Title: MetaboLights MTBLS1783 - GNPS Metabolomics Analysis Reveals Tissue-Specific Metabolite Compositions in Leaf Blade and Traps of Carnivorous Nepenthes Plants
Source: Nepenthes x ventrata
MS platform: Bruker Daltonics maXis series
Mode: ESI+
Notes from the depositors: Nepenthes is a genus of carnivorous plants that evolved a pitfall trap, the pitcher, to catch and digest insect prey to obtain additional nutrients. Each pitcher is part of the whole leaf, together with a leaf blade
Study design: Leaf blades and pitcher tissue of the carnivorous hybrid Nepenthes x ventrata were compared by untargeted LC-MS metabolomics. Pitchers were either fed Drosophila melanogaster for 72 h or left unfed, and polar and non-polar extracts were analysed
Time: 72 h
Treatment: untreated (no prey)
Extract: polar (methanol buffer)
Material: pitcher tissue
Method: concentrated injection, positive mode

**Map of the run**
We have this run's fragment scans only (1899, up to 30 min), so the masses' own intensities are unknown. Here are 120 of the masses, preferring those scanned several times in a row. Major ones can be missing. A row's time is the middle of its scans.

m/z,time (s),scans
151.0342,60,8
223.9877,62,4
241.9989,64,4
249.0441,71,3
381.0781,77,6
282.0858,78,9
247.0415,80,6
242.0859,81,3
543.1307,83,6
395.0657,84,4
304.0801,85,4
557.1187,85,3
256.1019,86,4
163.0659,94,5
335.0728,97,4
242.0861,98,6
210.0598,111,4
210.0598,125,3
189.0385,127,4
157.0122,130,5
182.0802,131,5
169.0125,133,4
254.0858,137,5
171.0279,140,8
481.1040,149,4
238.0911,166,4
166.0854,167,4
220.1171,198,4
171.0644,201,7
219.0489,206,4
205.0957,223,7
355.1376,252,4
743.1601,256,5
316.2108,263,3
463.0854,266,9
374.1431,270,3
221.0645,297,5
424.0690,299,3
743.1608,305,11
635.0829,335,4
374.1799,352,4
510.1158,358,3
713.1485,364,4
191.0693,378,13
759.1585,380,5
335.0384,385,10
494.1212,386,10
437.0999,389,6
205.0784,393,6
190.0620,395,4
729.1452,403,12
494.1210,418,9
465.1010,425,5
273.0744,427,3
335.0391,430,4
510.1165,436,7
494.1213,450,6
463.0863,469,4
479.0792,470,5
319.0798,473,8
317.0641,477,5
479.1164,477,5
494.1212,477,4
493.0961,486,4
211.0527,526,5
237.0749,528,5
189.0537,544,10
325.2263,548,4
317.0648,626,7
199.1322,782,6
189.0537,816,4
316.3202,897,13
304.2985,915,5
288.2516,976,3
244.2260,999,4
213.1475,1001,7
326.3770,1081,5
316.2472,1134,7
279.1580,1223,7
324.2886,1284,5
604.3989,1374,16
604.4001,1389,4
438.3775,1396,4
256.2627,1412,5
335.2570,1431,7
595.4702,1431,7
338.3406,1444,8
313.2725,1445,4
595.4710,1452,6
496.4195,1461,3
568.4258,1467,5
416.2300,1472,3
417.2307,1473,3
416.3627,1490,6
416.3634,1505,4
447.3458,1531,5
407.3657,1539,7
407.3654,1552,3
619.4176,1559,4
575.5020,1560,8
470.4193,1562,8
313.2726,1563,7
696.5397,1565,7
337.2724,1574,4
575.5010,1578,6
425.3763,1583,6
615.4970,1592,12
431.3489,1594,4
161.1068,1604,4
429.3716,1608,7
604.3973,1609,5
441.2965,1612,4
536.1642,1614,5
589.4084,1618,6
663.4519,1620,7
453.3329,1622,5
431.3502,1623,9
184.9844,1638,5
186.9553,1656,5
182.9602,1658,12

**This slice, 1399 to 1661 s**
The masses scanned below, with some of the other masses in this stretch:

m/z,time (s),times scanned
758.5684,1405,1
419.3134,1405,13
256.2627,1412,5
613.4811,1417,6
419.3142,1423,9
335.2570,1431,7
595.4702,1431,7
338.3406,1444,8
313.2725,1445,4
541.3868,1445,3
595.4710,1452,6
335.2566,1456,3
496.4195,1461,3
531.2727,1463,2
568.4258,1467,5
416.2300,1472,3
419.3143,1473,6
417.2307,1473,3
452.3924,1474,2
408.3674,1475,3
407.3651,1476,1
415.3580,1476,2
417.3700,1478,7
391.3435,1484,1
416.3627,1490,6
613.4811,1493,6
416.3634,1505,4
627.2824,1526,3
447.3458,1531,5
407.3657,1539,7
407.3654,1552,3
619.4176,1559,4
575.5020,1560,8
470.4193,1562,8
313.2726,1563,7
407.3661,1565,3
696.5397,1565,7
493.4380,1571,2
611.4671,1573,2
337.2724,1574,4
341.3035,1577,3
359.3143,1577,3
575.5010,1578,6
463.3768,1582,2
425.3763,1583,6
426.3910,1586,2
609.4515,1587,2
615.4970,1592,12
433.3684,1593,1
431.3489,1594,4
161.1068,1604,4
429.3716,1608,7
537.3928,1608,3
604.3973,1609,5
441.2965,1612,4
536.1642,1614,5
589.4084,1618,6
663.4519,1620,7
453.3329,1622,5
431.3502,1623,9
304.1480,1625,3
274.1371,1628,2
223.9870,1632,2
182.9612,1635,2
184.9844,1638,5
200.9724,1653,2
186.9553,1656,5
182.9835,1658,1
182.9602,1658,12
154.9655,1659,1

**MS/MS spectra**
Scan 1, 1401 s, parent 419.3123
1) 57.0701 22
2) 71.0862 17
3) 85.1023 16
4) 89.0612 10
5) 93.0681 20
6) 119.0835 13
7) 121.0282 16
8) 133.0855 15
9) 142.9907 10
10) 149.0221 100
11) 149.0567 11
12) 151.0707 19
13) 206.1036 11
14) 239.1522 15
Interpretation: Fragments: 149.0221 C8H5O3+, 71.0862 C5H11+, 57.0701 C4H9+. C26H43O4+; most likely C26H42O4 as [M+H]+. No structure assigned. Class: Benzene and substituted derivatives.

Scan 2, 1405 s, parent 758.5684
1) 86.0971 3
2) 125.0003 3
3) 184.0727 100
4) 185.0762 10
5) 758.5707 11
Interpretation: Level 3: PC 34:2 | C42H80NO8P | [M+H]+.

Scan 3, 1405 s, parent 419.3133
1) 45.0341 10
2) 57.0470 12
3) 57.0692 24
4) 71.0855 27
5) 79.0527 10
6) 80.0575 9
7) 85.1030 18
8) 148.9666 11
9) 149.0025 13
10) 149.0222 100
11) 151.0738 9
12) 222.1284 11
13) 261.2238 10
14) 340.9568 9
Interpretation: Fragments: 149.0222 C8H5O3+, 71.0855 C5H11+. Ion formula C26H43O4+; adduct and structure open. Class: Benzene and substituted derivatives.
Chance of each structure for C26H42O4 [M+H]+: 0.10 Maxacalcitol, C=C1C(=CC=C2CCCC3(C)C2CCC3C(C)OCCC(C)(C)O)CC(O)CC1O; 0.08 Diisononyl phthalate, CC(C)CCCCCCOC(=O)c1ccccc1C(=O)OCCCCCCC(C)C; 0.82 not listed

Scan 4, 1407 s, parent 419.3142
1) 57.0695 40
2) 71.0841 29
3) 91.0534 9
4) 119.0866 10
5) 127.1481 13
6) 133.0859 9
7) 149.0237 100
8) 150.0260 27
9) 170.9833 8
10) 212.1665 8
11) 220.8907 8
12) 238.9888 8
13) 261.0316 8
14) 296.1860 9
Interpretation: Assigned product ions: 149.0237 C8H5O3+, 127.1481 C9H19+, 91.0534 C7H7+, 57.0695 C4H9+. Ion formula C26H43O4+; adduct and structure open. Class: Benzene and substituted derivatives.
Chance of each structure for C26H42O4 [M+H]+: 0.07 Diisononyl phthalate, CC(C)CCCCCCOC(=O)c1ccccc1C(=O)OCCCCCCC(C)C; 0.04 Bis(3,5,5-trimethylhexyl) phthalate, CC(CCOC(=O)c1ccccc1C(=O)OCCC(C)CC(C)(C)C)CC(C)(C)C; 0.03 Octyl decyl phthalate, CCCCCCCCCCOC(=O)c1ccccc1C(=O)OCCCCCCCC; 0.86 not listed

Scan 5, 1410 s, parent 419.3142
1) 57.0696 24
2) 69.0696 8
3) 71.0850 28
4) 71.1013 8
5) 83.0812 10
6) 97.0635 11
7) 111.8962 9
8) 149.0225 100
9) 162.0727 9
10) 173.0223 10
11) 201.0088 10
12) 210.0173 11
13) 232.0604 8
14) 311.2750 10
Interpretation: Assigned product ions: 149.0225 C8H5O3+, 71.0850 C5H11+. Ion formula C26H43O4+; adduct and structure open. Class: Benzene and substituted derivatives.
Chance of each structure for C26H42O4 [M+H]+: 0.26 Diisononyl phthalate, CC(C)CCCCCCOC(=O)c1ccccc1C(=O)OCCCCCCC(C)C; 0.05 Octyl decyl phthalate, CCCCCCCCCCOC(=O)c1ccccc1C(=O)OCCCCCCCC; 0.04 bis(4,5,5-trimethylhexyl) benzene-1,2-dicarboxylate, CC(CCCOC(=O)c1ccccc1C(=O)OCCCC(C)C(C)(C)C)C(C)(C)C; 0.65 not listed

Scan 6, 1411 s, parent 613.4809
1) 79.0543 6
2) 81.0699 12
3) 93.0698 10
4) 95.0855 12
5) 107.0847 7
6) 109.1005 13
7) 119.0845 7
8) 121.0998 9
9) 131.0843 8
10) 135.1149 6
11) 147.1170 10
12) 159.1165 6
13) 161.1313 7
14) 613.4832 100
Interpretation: Assigned product ions: 109.1005 C8H13+, 81.0699 C6H9+. Ion formula C39H65O5+; adduct and structure open.

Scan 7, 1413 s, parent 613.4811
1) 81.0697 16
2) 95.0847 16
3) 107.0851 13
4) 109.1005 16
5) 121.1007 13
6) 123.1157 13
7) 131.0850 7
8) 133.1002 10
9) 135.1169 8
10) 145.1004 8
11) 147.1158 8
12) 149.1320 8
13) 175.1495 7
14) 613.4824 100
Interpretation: Assigned product ions: 123.1157 C9H15+, 109.1005 C8H13+, 95.0847 C7H11+, 81.0697 C6H9+. C39H65O5+; most likely C39H64O5 as [M+H]+. No structure assigned. Class: Glycerolipids.

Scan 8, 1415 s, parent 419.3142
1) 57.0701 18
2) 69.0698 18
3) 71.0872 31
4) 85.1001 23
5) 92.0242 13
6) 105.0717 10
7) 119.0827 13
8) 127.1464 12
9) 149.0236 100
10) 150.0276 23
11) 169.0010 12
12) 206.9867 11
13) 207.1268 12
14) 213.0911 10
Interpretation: Assigned ions: 213.0911 C14H13O2+, 149.0236 C8H5O3+, 85.1001 C6H13+, 69.0698 C5H9+, 57.0701 C4H9+. Ion formula C26H43O4+; adduct and structure open. Class: Benzene and substituted derivatives.
Chance of each structure for C26H42O4 [M+H]+: 0.26 Diisononyl phthalate, CC(C)CCCCCCOC(=O)c1ccccc1C(=O)OCCCCCCC(C)C; 0.07 Octyl decyl phthalate, CCCCCCCCCCOC(=O)c1ccccc1C(=O)OCCCCCCCC; 0.04 Dinonyl phthalate, CCCCCCCCCOC(=O)c1ccccc1C(=O)OCCCCCCCCC; 0.63 not listed

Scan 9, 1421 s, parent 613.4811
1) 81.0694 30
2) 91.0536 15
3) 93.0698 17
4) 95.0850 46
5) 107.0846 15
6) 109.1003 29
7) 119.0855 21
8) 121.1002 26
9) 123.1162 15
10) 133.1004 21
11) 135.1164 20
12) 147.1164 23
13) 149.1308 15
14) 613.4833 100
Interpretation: Ion formula C39H65O5+; adduct and structure open. Class: Glycerolipids.

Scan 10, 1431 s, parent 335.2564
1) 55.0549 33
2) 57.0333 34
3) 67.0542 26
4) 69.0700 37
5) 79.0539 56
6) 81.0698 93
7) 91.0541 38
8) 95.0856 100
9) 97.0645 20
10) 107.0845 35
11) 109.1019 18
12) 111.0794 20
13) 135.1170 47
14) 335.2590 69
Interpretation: Assigned product ions: 135.1170 C10H15+, 95.0856 C7H11+, 81.0698 C6H9+, 79.0539 C6H7+. Ion formula C21H35O3+; adduct and structure open.

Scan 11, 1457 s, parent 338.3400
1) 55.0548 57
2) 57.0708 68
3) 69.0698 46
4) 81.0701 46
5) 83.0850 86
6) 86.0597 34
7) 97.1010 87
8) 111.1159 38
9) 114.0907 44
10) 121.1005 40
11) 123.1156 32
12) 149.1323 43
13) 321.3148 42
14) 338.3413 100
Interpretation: Assigned ions: 114.0907 C6H12NO+, 97.1010 C7H13+, 83.0850 C6H11+, 81.0701 C6H9+, 69.0698 C5H9+, 55.0548 C4H7+. C22H44NO+; most likely C22H43NO as [M+H]+. No structure assigned. Class: Fatty Acyls.

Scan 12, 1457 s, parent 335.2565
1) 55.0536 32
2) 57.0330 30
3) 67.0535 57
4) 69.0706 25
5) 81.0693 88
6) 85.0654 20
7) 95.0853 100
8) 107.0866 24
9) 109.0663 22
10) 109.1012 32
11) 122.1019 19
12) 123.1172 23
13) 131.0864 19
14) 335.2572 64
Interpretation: Assigned ions: 109.1012 C8H13+, 95.0853 C7H11+, 81.0693 C6H9+, 67.0535 C5H7+, 57.0330 C3H5O+, 55.0536 C4H7+. Ion formula C21H35O3+; adduct and structure open.

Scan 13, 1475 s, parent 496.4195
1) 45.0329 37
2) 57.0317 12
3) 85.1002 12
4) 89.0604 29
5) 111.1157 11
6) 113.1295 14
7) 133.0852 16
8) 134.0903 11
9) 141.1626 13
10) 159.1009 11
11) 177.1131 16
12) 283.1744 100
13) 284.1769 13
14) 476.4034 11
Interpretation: Assigned product ions: 283.1744 C12H27O7+, 141.1626 C10H21+, 85.1002 C6H13+, 45.0329 C2H5O+. Tentative composition C26H58NO7+.
Chance of each structure for C26H54O7 [M+NH4]+: 0.38 3,6,9,12,15,18-Hexaoxadotriacontan-1-ol, CCCCCCCCCCCCCCOCCOCCOCCOCCOCCOCCO; 0.62 not listed

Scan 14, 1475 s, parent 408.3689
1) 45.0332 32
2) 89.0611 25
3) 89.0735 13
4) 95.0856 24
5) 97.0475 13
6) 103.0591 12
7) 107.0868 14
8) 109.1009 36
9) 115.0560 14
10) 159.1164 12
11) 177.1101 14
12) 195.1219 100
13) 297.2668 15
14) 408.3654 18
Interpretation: Tentative composition C22H50NO5+. This scan alone may not settle the call.
Chance of each structure for C22H46O5 [M+NH4]+: 0.29 2-[2-[2-(2-tetradecoxyethoxy)ethoxy]ethoxy]ethanol, CCCCCCCCCCCCCCOCCOCCOCCOCCO; 0.71 not listed

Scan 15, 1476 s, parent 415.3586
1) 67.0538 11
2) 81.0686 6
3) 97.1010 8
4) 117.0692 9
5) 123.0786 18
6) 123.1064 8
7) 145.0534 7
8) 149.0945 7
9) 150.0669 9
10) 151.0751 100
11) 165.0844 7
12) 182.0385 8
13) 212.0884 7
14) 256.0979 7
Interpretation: Fragments with one fitting formula: 117.0692 C9H9+, 97.1010 C7H13+, 67.0538 C5H7+.

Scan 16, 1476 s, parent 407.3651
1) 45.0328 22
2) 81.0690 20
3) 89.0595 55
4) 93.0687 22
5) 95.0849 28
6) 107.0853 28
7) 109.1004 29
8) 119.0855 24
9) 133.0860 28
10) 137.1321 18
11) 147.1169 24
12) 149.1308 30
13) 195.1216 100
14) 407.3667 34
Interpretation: Fragments with one fitting formula: 133.0860 C6H13O3+, 109.1004 C8H13+, 107.0853 C8H11+, 95.0849 C7H11+, 89.0595 C4H9O2+. Commonly read as 133.0860 (polyethylene glycol unit), 89.0595 (polyethylene glycol unit), though other structures fit.

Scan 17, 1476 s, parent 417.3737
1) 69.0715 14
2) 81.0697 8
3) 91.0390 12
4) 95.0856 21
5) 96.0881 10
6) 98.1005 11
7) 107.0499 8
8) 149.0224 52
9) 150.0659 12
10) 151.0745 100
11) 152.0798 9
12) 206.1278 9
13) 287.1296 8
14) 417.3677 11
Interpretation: Fragments with one fitting formula: 95.0856 C7H11+, 91.0390 C3H7O3+, 81.0697 C6H9+.

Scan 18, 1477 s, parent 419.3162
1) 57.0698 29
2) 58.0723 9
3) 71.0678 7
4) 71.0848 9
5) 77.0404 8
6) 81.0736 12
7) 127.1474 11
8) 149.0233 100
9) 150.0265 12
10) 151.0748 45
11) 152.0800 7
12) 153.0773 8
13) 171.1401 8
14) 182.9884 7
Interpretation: Ion formula C26H43O4+; adduct and structure open. Class: Benzene and substituted derivatives. This scan alone may not settle the call.
Chance of each structure for C26H42O4 [M+H]+: 0.23 Diisononyl phthalate, CC(C)CCCCCCOC(=O)c1ccccc1C(=O)OCCCCCCC(C)C; 0.05 bis(4,5-dimethylheptyl) benzene-1,2-dicarboxylate, CCC(C)C(C)CCCOC(=O)c1ccccc1C(=O)OCCCC(C)C(C)CC; 0.03 Octyl decyl phthalate, CCCCCCCCCCOC(=O)c1ccccc1C(=O)OCCCCCCCC; 0.69 not listed

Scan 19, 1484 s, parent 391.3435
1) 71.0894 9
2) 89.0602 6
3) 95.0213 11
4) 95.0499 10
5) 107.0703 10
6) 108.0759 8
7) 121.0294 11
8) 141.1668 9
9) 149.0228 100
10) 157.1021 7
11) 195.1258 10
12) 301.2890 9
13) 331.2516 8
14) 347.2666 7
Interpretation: Fragments with one fitting formula: 107.0703 C4H11O3+, 89.0602 C4H9O2+.

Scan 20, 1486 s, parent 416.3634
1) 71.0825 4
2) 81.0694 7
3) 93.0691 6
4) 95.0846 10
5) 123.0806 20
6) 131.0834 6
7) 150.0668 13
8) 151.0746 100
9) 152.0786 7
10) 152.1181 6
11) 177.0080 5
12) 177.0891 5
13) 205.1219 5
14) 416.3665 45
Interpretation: Formula candidates: C24H51NO2P+ 0.09. Fragments with one fitting formula: 123.0806 C8H11O+, 95.0846 C7H11+, 93.0691 C7H9+, 81.0694 C6H9+.

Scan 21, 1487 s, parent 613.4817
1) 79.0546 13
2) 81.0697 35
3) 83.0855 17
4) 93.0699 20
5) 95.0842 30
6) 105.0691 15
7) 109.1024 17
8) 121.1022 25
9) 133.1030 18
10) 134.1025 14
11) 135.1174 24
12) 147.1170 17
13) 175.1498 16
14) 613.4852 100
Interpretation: Fragments with one fitting formula: 147.1170 C11H15+, 135.1174 C10H15+, 93.0699 C7H9+, 83.0855 C6H11+, 81.0697 C6H9+.

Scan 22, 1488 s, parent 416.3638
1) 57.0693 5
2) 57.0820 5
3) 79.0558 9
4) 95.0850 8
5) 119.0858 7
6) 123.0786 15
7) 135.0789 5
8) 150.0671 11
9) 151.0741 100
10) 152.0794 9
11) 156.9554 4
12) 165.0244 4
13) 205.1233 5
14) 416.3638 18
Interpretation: Formula candidates: C24H51NO2P+ 0.09. Fragments with one fitting formula: 119.0858 C9H11+, 95.0850 C7H11+, 57.0693 C4H9+.

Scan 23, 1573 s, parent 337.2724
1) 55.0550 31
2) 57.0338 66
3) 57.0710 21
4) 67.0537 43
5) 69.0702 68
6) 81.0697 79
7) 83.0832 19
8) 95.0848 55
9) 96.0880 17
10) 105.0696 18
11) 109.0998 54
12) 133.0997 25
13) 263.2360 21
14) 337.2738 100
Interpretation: Assigned ions: 81.0697 C6H9+, 69.0702 C5H9+, 57.0338 C3H5O+. Ion formula C21H37O3+; adduct and structure open.

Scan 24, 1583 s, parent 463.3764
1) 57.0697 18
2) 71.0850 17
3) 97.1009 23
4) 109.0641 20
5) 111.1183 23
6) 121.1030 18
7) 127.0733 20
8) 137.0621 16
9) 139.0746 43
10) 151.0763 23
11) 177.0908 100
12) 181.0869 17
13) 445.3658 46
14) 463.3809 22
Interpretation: Ion formula C29H51O4+; adduct and structure open.
Chance of each structure for C29H50O4 [M+H]+: 0.21 Alpha-Tocospiro A, CC(=O)C1(O)C(C)=C(C)C(=O)C12CCC(C)(CCCC(C)CCCC(C)CCCC(C)C)O2; 0.07 CC(=O)C12OC(C)(CCCC(C)CCCC(C)CCCC(C)C)CCC1(O)C(=O)C(C)=C2C; 0.72 not listed

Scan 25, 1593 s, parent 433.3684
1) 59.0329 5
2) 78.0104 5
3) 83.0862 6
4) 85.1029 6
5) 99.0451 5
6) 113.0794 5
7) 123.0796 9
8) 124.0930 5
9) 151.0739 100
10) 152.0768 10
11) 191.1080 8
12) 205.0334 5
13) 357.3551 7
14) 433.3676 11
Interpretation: C28H49O3+; most likely C28H48O3 as [M+H]+. No structure assigned. This scan alone may not settle the call.
Chance of each structure for C28H48O3 [M+H]+: 0.15 13'-Hydroxy-gamma-tocopherol, Cc1c(O)cc2c(c1C)OC(C)(CCCC(C)CCCC(C)CCCC(C)CO)CC2; 0.03 Cc1cc(O)c(CO)c2c1OC(C)(CCCC(C)CCCC(C)CCCC(C)C)CC2; 0.82 not listed

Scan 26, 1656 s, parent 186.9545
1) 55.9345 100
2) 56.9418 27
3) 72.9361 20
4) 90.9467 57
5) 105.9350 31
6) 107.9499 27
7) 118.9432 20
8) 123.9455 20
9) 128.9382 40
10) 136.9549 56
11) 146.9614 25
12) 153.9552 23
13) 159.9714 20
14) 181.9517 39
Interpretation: Likely inorganic or metal-containing ion.

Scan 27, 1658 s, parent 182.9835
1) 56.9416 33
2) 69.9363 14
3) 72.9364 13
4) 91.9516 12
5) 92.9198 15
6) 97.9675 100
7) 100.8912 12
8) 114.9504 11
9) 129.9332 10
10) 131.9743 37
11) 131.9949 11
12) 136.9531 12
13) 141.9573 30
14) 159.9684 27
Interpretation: Likely inorganic or metal-containing ion.

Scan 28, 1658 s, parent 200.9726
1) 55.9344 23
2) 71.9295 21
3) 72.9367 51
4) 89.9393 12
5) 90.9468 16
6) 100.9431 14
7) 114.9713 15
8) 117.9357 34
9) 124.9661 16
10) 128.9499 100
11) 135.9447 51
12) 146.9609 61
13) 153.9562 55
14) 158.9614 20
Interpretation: Likely inorganic or metal-containing ion.

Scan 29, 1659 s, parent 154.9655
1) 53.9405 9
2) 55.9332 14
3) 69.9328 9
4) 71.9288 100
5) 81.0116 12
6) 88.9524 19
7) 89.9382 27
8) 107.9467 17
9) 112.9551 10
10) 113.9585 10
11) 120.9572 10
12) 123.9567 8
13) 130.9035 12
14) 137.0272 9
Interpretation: Likely inorganic or metal-containing ion.

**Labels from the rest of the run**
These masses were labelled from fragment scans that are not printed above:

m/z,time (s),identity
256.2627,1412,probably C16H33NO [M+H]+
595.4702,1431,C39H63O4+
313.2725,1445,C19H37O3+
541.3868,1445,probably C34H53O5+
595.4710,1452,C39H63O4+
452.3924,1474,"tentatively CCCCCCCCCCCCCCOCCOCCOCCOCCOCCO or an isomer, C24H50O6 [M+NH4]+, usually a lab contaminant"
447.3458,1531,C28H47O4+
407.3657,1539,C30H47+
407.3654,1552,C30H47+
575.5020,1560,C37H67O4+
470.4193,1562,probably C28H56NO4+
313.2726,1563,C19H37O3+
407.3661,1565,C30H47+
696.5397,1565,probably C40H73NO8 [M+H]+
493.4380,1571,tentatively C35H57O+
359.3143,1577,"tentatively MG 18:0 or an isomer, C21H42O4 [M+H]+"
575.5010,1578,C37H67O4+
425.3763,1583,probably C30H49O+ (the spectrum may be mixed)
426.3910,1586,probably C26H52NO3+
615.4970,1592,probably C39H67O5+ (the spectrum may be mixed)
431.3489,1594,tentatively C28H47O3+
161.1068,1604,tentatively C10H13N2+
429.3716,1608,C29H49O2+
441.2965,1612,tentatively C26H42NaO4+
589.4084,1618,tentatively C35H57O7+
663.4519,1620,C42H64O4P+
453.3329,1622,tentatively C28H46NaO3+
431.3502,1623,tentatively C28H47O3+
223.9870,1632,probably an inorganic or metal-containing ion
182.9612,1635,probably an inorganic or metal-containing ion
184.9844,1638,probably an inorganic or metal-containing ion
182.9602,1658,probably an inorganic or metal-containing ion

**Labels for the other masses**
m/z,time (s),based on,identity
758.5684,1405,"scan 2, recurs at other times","PC 34:2, C42H80NO8P [M+H]+ (perhaps background, or a peak's tail)"
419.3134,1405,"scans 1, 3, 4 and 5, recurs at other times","probably C26H42O4 [M+H]+ (perhaps background, or a peak's tail)"
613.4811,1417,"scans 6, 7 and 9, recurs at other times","probably C39H64O5 [M+H]+ (perhaps background, or a peak's tail)"
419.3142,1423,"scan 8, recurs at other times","C26H43O4+ (perhaps background, or a peak's tail)"
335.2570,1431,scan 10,C21H35O3+
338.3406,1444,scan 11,probably C22H43NO [M+H]+
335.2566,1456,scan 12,C21H35O3+
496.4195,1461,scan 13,tentatively C26H58NO7+
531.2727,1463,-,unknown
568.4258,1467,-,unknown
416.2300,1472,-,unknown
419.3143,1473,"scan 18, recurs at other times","probably C26H43O4+ (perhaps background, or a peak's tail)"
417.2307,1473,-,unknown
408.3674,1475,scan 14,tentatively C22H50NO5+
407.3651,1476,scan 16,unknown
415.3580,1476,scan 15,unknown
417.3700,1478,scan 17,unknown
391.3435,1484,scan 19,unknown
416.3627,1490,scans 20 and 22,unknown
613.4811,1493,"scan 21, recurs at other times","unknown (perhaps background, or a peak's tail)"
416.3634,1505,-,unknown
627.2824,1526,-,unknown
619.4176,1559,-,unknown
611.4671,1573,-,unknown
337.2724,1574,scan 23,C21H37O3+
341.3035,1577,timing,probably [M+H-H2O]+ of the molecule that gives 359.3143 (tentatively MG 18:0 or an isomer)
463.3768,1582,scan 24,C29H51O4+
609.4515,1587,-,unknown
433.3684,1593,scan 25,probably C28H48O3 [M+H]+
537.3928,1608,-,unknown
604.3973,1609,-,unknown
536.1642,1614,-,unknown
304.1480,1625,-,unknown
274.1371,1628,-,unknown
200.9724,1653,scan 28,probably an inorganic or metal-containing ion
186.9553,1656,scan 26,probably an inorganic or metal-containing ion
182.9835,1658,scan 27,probably an inorganic or metal-containing ion
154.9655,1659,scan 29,probably an inorganic or metal-containing ion

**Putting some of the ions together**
- At 1577 s, 2 masses probably come from one molecule, tentatively MG 18:0 or an isomer (C21H42O4): 359.3143 [M+H]+ and 341.3035 [M+H-H2O]+.